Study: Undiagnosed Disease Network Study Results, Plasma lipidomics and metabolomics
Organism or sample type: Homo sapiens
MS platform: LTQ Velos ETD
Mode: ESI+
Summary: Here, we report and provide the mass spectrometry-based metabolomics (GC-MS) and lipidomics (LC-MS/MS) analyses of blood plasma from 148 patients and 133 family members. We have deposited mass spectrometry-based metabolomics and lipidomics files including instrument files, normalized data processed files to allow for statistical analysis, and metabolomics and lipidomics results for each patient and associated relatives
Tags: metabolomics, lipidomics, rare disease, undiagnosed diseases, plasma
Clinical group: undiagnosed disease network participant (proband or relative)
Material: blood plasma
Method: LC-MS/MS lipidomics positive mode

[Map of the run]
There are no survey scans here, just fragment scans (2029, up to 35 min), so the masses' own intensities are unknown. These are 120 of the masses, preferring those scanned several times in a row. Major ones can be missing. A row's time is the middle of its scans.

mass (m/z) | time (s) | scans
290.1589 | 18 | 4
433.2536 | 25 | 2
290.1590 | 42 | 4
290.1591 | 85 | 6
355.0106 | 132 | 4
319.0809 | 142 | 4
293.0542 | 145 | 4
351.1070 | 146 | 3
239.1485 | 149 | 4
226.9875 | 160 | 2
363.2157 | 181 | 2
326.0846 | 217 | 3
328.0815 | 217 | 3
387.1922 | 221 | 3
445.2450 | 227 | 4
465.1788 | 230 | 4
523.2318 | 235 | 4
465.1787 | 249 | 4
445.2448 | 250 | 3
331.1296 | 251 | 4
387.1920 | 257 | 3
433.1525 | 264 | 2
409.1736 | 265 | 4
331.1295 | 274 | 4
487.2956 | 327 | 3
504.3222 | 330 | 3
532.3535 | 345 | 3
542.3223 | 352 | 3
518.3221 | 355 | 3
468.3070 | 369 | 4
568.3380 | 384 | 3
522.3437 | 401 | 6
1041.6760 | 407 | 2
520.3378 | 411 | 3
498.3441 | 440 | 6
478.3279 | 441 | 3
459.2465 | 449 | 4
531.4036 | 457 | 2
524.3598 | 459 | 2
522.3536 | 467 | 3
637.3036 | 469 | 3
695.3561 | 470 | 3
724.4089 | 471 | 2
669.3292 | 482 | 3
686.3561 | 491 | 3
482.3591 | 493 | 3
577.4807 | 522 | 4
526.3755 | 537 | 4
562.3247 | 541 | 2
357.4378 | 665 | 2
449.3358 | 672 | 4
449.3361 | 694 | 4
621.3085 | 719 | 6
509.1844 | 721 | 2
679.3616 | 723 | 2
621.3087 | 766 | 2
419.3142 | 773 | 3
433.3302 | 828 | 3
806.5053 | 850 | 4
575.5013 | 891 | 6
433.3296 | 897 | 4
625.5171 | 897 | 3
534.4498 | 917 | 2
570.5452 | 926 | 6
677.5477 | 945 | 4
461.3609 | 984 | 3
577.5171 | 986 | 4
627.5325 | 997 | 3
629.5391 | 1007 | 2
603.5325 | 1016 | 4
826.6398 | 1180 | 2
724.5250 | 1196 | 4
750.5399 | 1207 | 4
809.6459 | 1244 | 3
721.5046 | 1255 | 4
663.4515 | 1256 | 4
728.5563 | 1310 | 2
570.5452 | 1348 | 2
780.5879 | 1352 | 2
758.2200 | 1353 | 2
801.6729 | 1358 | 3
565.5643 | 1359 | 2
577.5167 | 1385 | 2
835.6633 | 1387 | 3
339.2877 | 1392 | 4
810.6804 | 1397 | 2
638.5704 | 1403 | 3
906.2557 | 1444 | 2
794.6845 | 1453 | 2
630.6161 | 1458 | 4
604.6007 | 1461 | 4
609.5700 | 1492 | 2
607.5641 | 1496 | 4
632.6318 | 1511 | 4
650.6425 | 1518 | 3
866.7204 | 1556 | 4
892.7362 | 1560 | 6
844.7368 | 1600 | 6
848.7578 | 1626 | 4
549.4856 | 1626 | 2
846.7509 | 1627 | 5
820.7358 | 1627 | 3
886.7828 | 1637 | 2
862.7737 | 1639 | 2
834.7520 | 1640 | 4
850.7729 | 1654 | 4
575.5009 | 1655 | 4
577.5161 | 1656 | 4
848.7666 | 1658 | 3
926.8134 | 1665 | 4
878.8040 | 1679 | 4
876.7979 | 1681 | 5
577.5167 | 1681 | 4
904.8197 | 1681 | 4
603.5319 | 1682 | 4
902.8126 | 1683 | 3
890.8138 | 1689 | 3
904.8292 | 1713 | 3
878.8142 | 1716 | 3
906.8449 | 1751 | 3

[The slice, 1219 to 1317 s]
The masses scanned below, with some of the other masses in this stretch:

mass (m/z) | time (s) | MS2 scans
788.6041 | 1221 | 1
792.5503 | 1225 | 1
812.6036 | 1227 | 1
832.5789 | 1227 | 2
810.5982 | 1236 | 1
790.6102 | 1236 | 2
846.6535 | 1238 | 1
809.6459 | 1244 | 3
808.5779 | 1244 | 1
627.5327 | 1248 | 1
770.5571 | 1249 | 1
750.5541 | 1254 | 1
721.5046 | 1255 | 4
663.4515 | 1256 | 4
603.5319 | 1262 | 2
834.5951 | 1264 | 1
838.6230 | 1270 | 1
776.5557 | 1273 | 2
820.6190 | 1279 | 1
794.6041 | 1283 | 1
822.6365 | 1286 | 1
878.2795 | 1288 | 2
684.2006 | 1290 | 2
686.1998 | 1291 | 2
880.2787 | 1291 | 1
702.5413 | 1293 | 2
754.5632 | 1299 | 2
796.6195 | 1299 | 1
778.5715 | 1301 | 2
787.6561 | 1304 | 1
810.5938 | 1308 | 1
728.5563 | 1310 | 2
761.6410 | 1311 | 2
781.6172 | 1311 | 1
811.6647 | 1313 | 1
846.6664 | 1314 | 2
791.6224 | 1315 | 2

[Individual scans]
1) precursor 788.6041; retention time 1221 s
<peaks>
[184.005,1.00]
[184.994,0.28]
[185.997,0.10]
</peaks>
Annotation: Best ion formula, uncertain: C44H85NO8P+. The selected precursor is its M+2 isotope peak.

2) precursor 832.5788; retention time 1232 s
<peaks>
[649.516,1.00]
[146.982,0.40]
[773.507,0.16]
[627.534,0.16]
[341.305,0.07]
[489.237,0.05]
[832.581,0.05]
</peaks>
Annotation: Tentatively the lipid PC 38:4 (C46H84NO8P, [M+Na]+). Confidence 0.50.
Annotated peaks: m/z 832.581 C46H84NNaO8P+ precursor; m/z 773.507 C43H75NaO8P+ (C3H9N lost); m/z 489.237 C25H39NaO6P+; m/z 341.305 C21H41O3+; m/z 146.982 C2H5NaO4P+

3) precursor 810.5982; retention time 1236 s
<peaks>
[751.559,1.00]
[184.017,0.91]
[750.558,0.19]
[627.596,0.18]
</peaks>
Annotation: Best ion formula, uncertain: C46H85NO8P+. A better scan would help confirm this.

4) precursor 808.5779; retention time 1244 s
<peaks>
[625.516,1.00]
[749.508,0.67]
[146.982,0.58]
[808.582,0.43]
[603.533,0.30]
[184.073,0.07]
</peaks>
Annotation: Best ion formula, uncertain: C44H84NNaO8P+. Confidence 0.64. Class: Glycerophospholipids.
Annotated peaks: m/z 808.582 C44H84NNaO8P+ precursor; m/z 749.508 C41H75NaO8P+ (C3H9N lost); m/z 146.982 C2H5NaO4P+

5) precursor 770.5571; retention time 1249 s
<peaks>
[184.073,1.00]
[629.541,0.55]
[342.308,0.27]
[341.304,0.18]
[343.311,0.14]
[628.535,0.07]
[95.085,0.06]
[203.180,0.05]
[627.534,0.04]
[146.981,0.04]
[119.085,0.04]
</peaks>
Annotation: Losses from the precursor: C2H8NO4P to 629.541. Low-mass fragments fit 95.085 C7H11+. No confident formula. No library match.

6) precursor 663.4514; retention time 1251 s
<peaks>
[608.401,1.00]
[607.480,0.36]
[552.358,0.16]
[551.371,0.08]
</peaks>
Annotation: Composition C42H64O4P+; not identified further. A better scan would help confirm this.

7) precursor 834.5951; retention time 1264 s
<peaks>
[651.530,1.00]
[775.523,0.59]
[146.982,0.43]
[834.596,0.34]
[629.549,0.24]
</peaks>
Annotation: Best ion formula, uncertain: C46H86NNaO8P+. Confidence 0.59. Class: Glycerophospholipids.
Annotated peaks: m/z 834.596 C46H86NNaO8P+ precursor; m/z 775.523 C43H77NaO8P+ (C3H9N lost); m/z 146.982 C2H5NaO4P+

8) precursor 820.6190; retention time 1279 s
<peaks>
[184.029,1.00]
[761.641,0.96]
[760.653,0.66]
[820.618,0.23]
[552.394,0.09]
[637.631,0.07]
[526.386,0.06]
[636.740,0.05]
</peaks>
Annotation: Best ion formula, uncertain: C48H87NO7P+. A better scan would help confirm this. Some main peaks are unassigned, so the spectrum may be mixed.

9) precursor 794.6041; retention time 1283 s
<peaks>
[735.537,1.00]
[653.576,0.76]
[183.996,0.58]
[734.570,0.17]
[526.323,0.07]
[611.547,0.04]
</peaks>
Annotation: Best ion formula, uncertain: C46H85NO7P+. A better scan would help confirm this.

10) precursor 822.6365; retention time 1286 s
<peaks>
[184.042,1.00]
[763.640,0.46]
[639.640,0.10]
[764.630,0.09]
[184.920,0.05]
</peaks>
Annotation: Best ion formula, uncertain: C48H89NO7P+. A better scan would help confirm this.

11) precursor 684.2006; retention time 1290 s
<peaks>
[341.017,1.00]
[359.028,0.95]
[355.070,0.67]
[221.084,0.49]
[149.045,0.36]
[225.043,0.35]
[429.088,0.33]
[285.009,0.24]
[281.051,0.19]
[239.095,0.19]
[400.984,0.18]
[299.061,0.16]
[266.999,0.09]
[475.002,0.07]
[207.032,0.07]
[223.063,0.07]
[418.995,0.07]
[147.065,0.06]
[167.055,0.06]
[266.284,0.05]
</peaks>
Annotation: Low-mass fragments fit 149.045 C5H9O5+, 147.065 C6H11O4+. No confident formula. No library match.

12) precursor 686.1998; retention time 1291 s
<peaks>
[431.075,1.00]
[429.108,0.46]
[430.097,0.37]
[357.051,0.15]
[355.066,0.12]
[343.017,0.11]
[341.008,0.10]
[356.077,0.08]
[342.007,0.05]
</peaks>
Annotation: Reads as siloxane background ion. A better scan would help confirm this. Confidence 0.93.

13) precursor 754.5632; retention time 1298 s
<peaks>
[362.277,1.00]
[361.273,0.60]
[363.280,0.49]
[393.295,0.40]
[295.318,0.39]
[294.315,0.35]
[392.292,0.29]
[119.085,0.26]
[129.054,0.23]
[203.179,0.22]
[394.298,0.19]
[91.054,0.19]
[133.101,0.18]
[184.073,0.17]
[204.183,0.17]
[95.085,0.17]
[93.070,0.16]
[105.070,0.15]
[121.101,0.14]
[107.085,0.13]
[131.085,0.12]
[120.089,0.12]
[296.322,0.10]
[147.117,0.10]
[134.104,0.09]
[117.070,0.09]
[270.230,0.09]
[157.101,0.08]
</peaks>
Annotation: Low-mass fragments fit 157.101 C12H13+, 147.117 C11H15+, 133.101 C10H13+, 131.085 C10H11+, 129.054 C6H9O3+, 121.101 C9H13+, 119.085 C9H11+, 117.070 C9H9+, 107.085 C8H11+, 105.070 C8H9+, 95.085 C7H11+, 93.070 C7H9+, 91.054 C7H7+. Often a marker: 91.054 (benzyl or tropylium); isomers are possible. No confident formula. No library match.

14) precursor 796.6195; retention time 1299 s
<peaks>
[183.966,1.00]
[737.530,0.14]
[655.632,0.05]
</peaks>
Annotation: Best ion formula, uncertain: C46H87NO7P+. A better scan would help confirm this. Some main peaks are unassigned, so the spectrum may be mixed.

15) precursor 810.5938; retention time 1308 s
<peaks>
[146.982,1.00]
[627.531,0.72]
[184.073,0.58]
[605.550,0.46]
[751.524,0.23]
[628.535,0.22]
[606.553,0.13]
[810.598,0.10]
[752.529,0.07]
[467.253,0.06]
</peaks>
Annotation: Best ion formula, uncertain: C44H86NNaO8P+. A better scan would help confirm this. Confidence 0.87.
Annotated peaks: m/z 810.598 C44H86NNaO8P+ precursor; m/z 751.524 C41H77NaO8P+ (C3H9N lost); m/z 627.531 C39H72NaO4+; m/z 605.550 C39H73O4+; m/z 467.253 C23H41NaO6P+; m/z 146.982 C2H5NaO4P+

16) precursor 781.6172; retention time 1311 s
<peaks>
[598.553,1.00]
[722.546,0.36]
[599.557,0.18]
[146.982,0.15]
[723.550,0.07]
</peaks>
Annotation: Ion C43H87N2NaO6P+, likely [M+Na]+ of C43H87N2O6P; structure open. Confidence 0.90.
Annotated peaks: m/z 722.546 C40H78NNaO6P+ (C3H9N lost); m/z 598.553 C38H73NNaO2+; m/z 146.982 C2H5NaO4P+

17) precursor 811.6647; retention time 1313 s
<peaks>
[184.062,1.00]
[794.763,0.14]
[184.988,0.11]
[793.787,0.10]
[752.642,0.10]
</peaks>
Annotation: Ion C47H92N2O6P+, likely [M+H]+ of C47H91N2O6P; structure open. A better scan would help confirm this. Confidence 0.74.
Annotated peaks: m/z 184.988 C6H4NO4P+•

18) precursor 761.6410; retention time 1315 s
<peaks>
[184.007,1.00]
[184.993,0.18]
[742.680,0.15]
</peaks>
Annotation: Best ion formula, uncertain: C43H88N2O6P+. The selected precursor is its M+2 isotope peak.

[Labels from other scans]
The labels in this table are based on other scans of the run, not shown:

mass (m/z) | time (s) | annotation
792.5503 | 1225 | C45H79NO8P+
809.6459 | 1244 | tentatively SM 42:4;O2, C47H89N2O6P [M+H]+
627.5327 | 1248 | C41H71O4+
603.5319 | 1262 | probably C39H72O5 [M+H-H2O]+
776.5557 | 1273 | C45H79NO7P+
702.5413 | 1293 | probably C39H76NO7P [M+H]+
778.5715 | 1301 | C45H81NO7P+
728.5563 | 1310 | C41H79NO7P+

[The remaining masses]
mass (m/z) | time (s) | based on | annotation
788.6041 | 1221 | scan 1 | perhaps an isotope peak of C44H85NO8P+
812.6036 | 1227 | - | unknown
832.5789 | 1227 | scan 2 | tentatively PC 38:4, C46H84NO8P [M+Na]+
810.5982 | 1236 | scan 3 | tentatively C46H85NO8P+
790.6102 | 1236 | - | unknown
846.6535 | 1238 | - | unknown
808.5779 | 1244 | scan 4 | tentatively C44H84NNaO8P+
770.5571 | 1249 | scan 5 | unknown
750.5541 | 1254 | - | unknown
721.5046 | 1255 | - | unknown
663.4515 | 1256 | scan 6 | probably C42H64O4P+
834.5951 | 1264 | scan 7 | tentatively C46H86NNaO8P+
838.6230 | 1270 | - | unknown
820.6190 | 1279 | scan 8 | tentatively C48H87NO7P+ (the spectrum may be mixed)
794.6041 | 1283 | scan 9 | tentatively C46H85NO7P+
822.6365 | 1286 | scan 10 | tentatively C48H89NO7P+
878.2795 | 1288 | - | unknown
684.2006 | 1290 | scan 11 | unknown
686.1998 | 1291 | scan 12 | probably a siloxane background ion
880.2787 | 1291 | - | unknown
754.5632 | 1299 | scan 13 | unknown
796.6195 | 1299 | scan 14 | tentatively C46H87NO7P+ (the spectrum may be mixed)
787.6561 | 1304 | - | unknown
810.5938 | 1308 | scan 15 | tentatively C44H86NNaO8P+
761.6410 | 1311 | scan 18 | perhaps an isotope peak of C43H88N2O6P+
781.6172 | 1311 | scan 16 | probably C43H87N2O6P [M+Na]+
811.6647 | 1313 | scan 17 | probably C47H91N2O6P [M+H]+
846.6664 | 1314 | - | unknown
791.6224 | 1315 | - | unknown